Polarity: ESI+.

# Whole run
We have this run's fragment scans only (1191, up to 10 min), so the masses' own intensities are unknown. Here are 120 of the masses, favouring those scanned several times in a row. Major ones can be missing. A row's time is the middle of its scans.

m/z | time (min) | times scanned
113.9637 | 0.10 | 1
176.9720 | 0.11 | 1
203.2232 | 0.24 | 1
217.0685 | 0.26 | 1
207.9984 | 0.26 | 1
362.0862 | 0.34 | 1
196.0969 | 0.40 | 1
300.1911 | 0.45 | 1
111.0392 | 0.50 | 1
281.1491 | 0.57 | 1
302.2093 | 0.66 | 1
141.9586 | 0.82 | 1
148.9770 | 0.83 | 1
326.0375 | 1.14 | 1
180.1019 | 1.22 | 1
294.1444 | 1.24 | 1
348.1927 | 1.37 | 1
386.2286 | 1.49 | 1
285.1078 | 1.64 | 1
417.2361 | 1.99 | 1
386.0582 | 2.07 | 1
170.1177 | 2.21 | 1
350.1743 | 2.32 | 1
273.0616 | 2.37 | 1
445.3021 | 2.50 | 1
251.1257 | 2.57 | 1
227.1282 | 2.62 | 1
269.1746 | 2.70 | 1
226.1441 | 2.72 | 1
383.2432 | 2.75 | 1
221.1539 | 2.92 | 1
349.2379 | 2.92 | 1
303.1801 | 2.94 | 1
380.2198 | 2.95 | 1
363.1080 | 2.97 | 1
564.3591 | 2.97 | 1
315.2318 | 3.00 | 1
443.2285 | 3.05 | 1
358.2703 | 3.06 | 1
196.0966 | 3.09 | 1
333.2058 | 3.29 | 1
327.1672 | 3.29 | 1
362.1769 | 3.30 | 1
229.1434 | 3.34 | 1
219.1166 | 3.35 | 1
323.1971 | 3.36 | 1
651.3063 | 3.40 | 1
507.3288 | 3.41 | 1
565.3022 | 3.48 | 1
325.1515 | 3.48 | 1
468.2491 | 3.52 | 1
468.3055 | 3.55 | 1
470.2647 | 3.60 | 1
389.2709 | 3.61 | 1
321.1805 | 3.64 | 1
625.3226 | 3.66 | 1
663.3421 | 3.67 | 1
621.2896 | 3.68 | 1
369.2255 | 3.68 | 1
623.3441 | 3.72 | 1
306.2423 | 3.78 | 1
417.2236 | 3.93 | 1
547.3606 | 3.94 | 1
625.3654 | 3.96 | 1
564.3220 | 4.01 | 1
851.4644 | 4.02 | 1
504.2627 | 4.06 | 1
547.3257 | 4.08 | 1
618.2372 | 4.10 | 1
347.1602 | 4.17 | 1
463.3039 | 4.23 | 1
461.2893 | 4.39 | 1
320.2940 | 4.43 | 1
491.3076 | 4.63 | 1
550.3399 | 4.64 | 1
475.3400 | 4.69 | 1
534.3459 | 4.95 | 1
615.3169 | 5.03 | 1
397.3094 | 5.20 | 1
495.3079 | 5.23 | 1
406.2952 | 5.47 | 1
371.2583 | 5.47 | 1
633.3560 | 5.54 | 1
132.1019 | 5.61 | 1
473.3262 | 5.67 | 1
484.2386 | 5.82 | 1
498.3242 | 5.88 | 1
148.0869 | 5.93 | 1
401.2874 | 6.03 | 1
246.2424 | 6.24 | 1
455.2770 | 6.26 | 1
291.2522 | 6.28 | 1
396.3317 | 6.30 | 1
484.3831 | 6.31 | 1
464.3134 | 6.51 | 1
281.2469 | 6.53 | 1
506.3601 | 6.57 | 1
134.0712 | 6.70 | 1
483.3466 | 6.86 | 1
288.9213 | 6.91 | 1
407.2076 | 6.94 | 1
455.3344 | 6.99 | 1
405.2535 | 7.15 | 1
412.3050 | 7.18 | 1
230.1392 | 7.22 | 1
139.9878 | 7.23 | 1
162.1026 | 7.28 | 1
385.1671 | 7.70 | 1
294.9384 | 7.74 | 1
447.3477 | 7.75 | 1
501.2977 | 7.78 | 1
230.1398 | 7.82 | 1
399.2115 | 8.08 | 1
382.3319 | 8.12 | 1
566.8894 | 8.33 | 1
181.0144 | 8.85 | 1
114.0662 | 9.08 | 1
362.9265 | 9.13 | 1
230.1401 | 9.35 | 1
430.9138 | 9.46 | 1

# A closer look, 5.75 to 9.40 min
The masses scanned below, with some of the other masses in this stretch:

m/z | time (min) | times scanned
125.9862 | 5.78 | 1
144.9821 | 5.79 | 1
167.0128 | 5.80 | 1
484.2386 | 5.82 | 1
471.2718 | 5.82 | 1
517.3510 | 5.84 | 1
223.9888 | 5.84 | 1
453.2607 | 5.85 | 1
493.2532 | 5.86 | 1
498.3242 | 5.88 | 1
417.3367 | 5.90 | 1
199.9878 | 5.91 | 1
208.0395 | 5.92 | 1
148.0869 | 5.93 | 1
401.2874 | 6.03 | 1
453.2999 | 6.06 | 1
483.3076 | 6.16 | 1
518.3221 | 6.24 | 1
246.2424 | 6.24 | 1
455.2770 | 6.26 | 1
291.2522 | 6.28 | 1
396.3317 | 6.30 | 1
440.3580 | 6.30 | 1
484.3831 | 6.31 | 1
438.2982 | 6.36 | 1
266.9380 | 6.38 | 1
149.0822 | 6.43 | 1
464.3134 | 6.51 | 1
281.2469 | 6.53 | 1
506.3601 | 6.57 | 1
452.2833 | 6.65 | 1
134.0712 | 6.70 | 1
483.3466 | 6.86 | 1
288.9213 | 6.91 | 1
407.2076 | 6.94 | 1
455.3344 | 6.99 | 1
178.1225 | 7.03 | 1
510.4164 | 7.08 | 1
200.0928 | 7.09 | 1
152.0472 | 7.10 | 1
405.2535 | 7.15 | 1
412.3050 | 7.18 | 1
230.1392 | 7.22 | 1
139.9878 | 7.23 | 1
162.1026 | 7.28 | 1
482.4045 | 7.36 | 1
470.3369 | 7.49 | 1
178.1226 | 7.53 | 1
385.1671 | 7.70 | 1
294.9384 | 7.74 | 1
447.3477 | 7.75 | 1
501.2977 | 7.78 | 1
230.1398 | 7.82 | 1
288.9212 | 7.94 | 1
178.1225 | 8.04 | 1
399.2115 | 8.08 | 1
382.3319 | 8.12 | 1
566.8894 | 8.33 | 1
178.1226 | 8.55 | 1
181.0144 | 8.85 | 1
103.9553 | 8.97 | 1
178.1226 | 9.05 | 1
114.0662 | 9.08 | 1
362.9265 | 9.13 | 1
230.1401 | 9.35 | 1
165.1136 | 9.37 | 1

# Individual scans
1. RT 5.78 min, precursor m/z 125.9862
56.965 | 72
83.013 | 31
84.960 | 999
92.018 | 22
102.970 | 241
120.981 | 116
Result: Reads as calcium adduct ion (CaC3H4NO2+). (p = 0.65)

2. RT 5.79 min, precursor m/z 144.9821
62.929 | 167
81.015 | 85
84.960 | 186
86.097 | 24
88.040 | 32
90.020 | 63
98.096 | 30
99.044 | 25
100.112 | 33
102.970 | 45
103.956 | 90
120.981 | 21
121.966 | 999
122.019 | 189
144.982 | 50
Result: Likely inorganic or metal-containing ion. A better scan would help confirm this. (p = 0.78)

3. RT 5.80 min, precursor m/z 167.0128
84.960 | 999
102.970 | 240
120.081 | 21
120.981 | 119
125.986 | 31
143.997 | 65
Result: Likely inorganic or metal-containing ion. (p = 0.80)

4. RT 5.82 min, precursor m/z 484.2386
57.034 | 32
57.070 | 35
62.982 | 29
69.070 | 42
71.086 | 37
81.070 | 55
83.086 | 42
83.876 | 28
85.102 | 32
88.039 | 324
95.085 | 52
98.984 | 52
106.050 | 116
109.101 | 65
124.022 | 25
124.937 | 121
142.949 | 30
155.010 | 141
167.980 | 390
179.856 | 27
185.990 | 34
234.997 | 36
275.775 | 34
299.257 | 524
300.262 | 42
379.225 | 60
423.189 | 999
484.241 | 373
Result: By mass alone: 109.101 C8H13+, 106.050 C3H8NO3+, 95.085 C7H11+, 88.039 C3H6NO2+, 81.070 C6H9+.

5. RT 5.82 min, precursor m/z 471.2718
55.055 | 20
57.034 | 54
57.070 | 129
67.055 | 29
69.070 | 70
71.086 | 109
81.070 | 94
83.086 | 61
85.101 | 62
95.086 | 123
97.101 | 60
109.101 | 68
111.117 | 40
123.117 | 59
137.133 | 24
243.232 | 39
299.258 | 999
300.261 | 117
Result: [M+H]+ of LPG 15:0, C21H43O9P. (p = 0.93).
Annotated peaks: m/z 299.258 C18H35O3+ (C3H9O6P lost); m/z 123.117 C9H15+; m/z 109.101 C8H13+; m/z 97.101 C7H13+; m/z 95.086 C7H11+; m/z 85.101 C6H13+; m/z 83.086 C6H11+; m/z 81.070 C6H9+; m/z 71.086 C5H11+; m/z 69.070 C5H9+; m/z 57.070 C4H9+; m/z 57.034 C3H5O+

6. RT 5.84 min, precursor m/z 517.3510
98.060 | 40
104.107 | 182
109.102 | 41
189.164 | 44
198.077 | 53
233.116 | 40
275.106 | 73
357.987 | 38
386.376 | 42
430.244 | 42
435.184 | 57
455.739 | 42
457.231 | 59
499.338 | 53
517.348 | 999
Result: By mass alone: 109.102 C8H13+, 104.107 C5H14NO+, 98.060 C5H8NO+.

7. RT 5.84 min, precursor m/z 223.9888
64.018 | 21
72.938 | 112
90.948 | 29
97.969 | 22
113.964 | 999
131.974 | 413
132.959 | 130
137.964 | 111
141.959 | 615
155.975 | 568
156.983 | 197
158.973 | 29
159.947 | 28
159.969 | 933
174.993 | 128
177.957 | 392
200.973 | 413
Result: Likely inorganic or metal-containing ion. (p = 0.80)

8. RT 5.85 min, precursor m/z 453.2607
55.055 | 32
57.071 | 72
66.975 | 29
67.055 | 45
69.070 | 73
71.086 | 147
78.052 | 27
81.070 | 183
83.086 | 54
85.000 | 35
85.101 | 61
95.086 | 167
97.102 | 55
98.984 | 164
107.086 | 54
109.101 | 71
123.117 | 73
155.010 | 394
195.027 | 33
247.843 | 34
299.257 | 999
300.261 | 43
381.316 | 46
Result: Ion formula probably C21H42O8P+. (p = 0.70). Class: Glycerophospholipids.
Annotated peaks: m/z 299.257 C18H35O3+ (C3H7O5P lost); m/z 155.010 C3H8O5P+; m/z 123.117 C9H15+; m/z 109.101 C8H13+; m/z 107.086 C8H11+; m/z 98.984 H4O4P+; m/z 97.102 C7H13+; m/z 95.086 C7H11+; m/z 85.101 C6H13+; m/z 83.086 C6H11+; m/z 81.070 C6H9+; m/z 71.086 C5H11+; m/z 69.070 C5H9+; m/z 67.055 C5H7+; m/z 57.071 C4H9+

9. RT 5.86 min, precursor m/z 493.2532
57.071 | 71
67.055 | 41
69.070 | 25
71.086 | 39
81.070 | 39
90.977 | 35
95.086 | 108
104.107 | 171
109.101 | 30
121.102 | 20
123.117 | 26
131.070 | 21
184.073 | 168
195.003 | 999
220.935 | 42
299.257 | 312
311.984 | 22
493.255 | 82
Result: Appears at about the same time as scan 5, and the two masses fit one molecule, C21H43O9P, as [M+H]+ there and [M+Na]+ here. Likely the lipid LPG 15:0 (C21H43O9P, [M+Na]+). (p = 0.89).
Annotated peaks: m/z 493.255 C21H43NaO9P+ (precursor); m/z 299.257 C18H35O3+ (C3H8NaO6P lost); m/z 195.003 C3H9NaO6P+; m/z 95.086 C7H11+; m/z 67.055 C5H7+; m/z 57.071 C4H9+

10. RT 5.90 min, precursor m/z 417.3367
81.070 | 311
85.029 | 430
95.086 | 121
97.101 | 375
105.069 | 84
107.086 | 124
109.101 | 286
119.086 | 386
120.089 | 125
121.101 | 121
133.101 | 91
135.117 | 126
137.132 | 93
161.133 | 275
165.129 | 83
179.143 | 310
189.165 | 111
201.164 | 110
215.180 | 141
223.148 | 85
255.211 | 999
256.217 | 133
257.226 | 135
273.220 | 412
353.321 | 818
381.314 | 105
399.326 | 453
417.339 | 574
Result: Ion formula probably C27H45O3+. (p = 0.70).
Annotated peaks: m/z 417.339 C27H45O3+ (precursor); m/z 399.326 C27H43O2+ (H2O lost); m/z 381.314 C27H41O+ (2 H2O lost); m/z 353.321 C26H41+ (CH2O2 + H2O lost); m/z 273.220 C19H29O+ (C8H16O2 lost); m/z 257.226 C19H29+ (C8H16O3 lost); m/z 255.211 C19H27+ (C8H18O3 lost); m/z 223.148 C17H19+; m/z 215.180 C16H23+; m/z 201.164 C15H21+; m/z 179.143 C12H19O+; m/z 161.133 C12H17+; m/z 137.132 C10H17+; m/z 135.117 C10H15+; m/z 133.101 C10H13+; m/z 121.101 C9H13+; m/z 119.086 C9H11+; m/z 109.101 C8H13+; m/z 107.086 C8H11+; m/z 105.069 C8H9+; m/z 97.101 C7H13+; m/z 95.086 C7H11+; m/z 85.029 C4H5O2+; m/z 81.070 C6H9+

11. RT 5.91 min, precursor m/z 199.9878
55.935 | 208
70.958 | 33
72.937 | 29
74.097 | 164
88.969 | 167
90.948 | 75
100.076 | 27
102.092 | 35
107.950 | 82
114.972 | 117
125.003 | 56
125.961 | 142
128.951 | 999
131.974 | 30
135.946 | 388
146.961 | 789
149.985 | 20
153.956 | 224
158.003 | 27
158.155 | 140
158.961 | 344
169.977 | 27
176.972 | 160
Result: Likely inorganic or metal-containing ion. (p = 0.80)

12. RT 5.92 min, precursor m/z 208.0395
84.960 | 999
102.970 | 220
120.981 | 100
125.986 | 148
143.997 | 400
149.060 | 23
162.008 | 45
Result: Reads as calcium adduct ion (CaC7H10N3O2+). (p = 0.80)

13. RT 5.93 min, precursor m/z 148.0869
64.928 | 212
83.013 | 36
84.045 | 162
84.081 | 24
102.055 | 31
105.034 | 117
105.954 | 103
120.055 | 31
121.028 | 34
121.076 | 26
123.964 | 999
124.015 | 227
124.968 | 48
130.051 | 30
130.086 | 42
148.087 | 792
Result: Ion formula probably C8H10N3+. A better scan would help confirm this. Some main peaks are unassigned, so the spectrum may be mixed.

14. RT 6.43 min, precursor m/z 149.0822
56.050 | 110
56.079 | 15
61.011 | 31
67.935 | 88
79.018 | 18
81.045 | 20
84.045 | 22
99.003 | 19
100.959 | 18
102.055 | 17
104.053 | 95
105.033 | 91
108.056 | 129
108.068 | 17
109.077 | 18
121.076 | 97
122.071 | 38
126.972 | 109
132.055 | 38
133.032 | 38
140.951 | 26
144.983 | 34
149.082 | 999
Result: The ion is C7H9N4+.

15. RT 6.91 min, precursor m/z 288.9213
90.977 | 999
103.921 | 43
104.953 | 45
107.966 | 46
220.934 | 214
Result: Likely inorganic or metal-containing ion. (p = 0.65)

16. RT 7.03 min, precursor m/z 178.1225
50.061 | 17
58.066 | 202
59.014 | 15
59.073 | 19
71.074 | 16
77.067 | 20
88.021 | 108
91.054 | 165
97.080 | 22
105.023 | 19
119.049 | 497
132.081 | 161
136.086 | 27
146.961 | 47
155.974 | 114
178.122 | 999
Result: The ion is C11H16NO+. (p = 1.00).
Structure candidates for C11H16NO [M]+, most likely first: trimethyl(phenacyl)azanium, C[N+](C)(C)CC(=O)c1ccccc1, p=29%; (2-formylphenyl)methyl-trimethylazanium, C[N+](C)(C)Cc1ccccc1C=O, p=27%; other, p=44%
Annotated peaks: m/z 178.122 C11H16NO+ (precursor); m/z 132.081 C9H10N+ (C2H6O lost); m/z 119.049 C8H7O+ (C3H9N lost); m/z 91.054 C7H7+ (C4H9NO lost); m/z 58.066 C3H8N+ (C8H8O lost)

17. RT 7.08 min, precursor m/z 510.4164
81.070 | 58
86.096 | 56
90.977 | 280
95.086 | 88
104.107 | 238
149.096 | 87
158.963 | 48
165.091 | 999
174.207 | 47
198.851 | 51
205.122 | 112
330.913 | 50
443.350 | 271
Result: Candidate ion formulas, none certain: C30H56NO5+, score 0.70. Under C30H56NO5+: assigned ions: 443.350 C29H47O3+, 205.122 C13H17O2+, 165.091 C10H13O2+, 149.096 C10H13O+, 104.107 C5H14NO+, 95.086 C7H11+, 86.096 C5H12N+, 81.070 C6H9+.

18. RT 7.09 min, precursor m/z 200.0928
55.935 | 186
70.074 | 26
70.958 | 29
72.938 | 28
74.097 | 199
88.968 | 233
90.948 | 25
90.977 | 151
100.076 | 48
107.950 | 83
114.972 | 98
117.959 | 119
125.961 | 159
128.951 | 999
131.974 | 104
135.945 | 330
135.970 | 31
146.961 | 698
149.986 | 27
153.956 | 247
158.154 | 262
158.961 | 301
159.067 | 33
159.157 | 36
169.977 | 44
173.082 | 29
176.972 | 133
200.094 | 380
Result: Likely inorganic or metal-containing ion. (p = 0.80)

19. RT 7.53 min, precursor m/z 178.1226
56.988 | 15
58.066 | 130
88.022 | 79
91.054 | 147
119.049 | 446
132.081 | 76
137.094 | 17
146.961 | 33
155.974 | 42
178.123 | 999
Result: The ion is C11H16NO+. (p = 1.00).
Structure candidates for C11H16NO [M]+, most likely first: (3-formylphenyl)methyl-trimethylazanium, C[N+](C)(C)Cc1cccc(C=O)c1, p=34%; (2-formylphenyl)methyl-trimethylazanium, C[N+](C)(C)Cc1ccccc1C=O, p=27%; trimethyl(phenacyl)azanium, C[N+](C)(C)CC(=O)c1ccccc1, p=16%; (4-formylphenyl)methyl-trimethylazanium, C[N+](C)(C)Cc1ccc(C=O)cc1, p=4%; other, p=19%
Annotated peaks: m/z 178.123 C11H16NO+ (precursor); m/z 132.081 C9H10N+ (C2H6O lost); m/z 119.049 C8H7O+ (C3H9N lost); m/z 91.054 C7H7+ (C4H9NO lost); m/z 58.066 C3H8N+ (C8H8O lost)

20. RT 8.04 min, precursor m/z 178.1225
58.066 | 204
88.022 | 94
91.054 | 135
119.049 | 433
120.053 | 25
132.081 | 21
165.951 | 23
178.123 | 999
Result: The ion is C11H16NO+. (p = 1.00). Class: Benzene and substituted derivatives.
Structure candidates for C11H16NO [M]+, most likely first: (3-formylphenyl)methyl-trimethylazanium, C[N+](C)(C)Cc1cccc(C=O)c1, p=34%; (2-formylphenyl)methyl-trimethylazanium, C[N+](C)(C)Cc1ccccc1C=O, p=27%; trimethyl(phenacyl)azanium, C[N+](C)(C)CC(=O)c1ccccc1, p=16%; (4-formylphenyl)methyl-trimethylazanium, C[N+](C)(C)Cc1ccc(C=O)cc1, p=4%; other, p=19%
Annotated peaks: m/z 178.123 C11H16NO+ (precursor); m/z 132.081 C9H10N+ (C2H6O lost); m/z 119.049 C8H7O+ (C3H9N lost); m/z 91.054 C7H7+ (C4H9NO lost); m/z 58.066 C3H8N+ (C8H8O lost)

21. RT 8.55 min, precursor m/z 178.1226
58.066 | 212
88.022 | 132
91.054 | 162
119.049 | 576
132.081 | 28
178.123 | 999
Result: The ion is C11H16NO+. (p = 1.00). Class: Benzene and substituted derivatives.
Structure candidates for C11H16NO [M]+, most likely first: (3-formylphenyl)methyl-trimethylazanium, C[N+](C)(C)Cc1cccc(C=O)c1, p=34%; (2-formylphenyl)methyl-trimethylazanium, C[N+](C)(C)Cc1ccccc1C=O, p=27%; trimethyl(phenacyl)azanium, C[N+](C)(C)CC(=O)c1ccccc1, p=16%; (4-formylphenyl)methyl-trimethylazanium, C[N+](C)(C)Cc1ccc(C=O)cc1, p=4%; other, p=19%
Annotated peaks: m/z 178.123 C11H16NO+ (precursor); m/z 132.081 C9H10N+ (C2H6O lost); m/z 119.049 C8H7O+ (C3H9N lost); m/z 91.054 C7H7+ (C4H9NO lost); m/z 58.066 C3H8N+ (C8H8O lost)

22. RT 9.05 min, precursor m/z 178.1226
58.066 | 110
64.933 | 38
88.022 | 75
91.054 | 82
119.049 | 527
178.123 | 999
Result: The ion is C11H16NO+. (p = 1.00). Class: Benzene and substituted derivatives.
Structure candidates for C11H16NO [M]+, most likely first: (3-formylphenyl)methyl-trimethylazanium, C[N+](C)(C)Cc1cccc(C=O)c1, p=34%; (2-formylphenyl)methyl-trimethylazanium, C[N+](C)(C)Cc1ccccc1C=O, p=27%; trimethyl(phenacyl)azanium, C[N+](C)(C)CC(=O)c1ccccc1, p=16%; (4-formylphenyl)methyl-trimethylazanium, C[N+](C)(C)Cc1ccc(C=O)cc1, p=4%; other, p=19%
Annotated peaks: m/z 178.123 C11H16NO+ (precursor); m/z 119.049 C8H7O+ (C3H9N lost); m/z 91.054 C7H7+ (C4H9NO lost); m/z 58.066 C3H8N+ (C8H8O lost)

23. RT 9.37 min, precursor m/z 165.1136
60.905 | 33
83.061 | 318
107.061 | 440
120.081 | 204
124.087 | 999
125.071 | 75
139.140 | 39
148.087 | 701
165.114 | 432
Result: The ion is C8H13N4+. (p = 1.00).
Annotated peaks: m/z 165.114 C8H13N4+ (precursor); m/z 148.087 C8H10N3+ (NH3 lost); m/z 124.087 C6H10N3+ (C2H3N lost); m/z 107.061 C6H7N2+ (C2H6N2 lost); m/z 83.061 C4H7N2+ (C4H6N2 lost)

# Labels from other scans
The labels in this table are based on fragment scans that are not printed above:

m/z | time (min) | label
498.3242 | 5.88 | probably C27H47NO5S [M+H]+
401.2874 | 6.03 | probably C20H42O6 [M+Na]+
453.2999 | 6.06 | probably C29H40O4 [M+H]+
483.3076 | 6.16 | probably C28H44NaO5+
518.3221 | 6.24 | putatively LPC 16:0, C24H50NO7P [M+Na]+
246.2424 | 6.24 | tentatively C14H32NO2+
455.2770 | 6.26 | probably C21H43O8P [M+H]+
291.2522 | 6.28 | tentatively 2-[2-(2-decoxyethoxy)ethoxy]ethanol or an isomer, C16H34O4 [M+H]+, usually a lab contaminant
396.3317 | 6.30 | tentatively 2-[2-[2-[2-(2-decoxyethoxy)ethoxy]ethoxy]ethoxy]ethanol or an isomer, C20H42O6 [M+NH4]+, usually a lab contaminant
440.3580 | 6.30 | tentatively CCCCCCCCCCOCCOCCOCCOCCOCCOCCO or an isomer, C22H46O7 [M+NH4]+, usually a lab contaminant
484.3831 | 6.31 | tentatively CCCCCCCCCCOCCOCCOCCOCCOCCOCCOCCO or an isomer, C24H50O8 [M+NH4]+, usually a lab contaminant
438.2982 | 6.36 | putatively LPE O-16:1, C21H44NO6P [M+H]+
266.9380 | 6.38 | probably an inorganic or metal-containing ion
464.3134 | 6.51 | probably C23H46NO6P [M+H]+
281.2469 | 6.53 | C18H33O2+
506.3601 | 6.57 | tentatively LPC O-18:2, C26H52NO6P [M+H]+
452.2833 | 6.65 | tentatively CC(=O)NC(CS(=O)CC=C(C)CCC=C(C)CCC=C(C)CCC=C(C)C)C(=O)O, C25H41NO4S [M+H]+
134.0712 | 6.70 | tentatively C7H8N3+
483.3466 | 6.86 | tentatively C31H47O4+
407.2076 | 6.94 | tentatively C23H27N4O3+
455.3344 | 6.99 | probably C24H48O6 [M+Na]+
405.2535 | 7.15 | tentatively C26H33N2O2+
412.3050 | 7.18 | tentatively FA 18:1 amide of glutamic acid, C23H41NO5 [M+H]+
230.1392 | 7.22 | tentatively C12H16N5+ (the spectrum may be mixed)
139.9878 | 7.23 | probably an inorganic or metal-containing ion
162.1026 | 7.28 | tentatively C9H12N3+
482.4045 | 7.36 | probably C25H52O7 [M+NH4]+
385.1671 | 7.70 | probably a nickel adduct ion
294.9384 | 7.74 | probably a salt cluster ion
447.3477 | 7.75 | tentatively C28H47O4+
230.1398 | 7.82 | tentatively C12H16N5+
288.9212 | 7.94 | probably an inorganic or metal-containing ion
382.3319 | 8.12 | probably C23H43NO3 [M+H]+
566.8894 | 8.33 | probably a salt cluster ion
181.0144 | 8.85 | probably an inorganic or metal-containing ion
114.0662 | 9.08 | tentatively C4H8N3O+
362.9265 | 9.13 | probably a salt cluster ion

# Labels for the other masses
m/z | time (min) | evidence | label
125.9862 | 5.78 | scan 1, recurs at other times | probably a calcium adduct ion (perhaps background, or a peak's tail)
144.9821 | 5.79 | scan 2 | probably an inorganic or metal-containing ion
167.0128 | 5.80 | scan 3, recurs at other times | probably an inorganic or metal-containing ion (perhaps background, or a peak's tail)
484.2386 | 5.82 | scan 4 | not assigned
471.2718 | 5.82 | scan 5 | LPG 15:0, C21H43O9P [M+H]+
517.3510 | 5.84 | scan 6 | not assigned
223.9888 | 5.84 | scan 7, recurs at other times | probably an inorganic or metal-containing ion (perhaps background, or a peak's tail)
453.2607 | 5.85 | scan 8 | tentatively C21H42O8P+
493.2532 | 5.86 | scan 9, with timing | probably [M+Na]+ of the molecule that gives 471.2718 (LPG 15:0)
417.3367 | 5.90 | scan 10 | tentatively C27H45O3+
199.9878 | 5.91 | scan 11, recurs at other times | probably an inorganic or metal-containing ion (perhaps background, or a peak's tail)
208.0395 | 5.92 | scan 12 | probably a calcium adduct ion
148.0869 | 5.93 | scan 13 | tentatively C8H10N3+ (the spectrum may be mixed)
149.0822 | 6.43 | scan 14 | probably C7H9N4+
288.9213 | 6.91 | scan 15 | probably an inorganic or metal-containing ion
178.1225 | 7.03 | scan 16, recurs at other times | C11H16NO+ (perhaps background, or a peak's tail)
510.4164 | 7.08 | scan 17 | not assigned
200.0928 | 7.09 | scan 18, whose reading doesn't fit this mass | not assigned
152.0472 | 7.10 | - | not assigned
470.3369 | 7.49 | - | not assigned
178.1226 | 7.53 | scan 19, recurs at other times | C11H16NO+ (perhaps background, or a peak's tail)
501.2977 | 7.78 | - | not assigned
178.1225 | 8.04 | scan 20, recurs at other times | C11H16NO+ (perhaps background, or a peak's tail)
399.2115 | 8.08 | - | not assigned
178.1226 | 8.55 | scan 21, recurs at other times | C11H16NO+ (perhaps background, or a peak's tail)
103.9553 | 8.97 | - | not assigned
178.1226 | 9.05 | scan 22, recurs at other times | C11H16NO+ (perhaps background, or a peak's tail)
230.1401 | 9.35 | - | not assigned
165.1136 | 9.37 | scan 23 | C8H13N4+

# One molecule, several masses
- At 5.82 min, 2 masses probably come from one molecule, LPG 15:0 (C21H43O9P): 471.2718 [M+H]+ and 493.2532 [M+Na]+.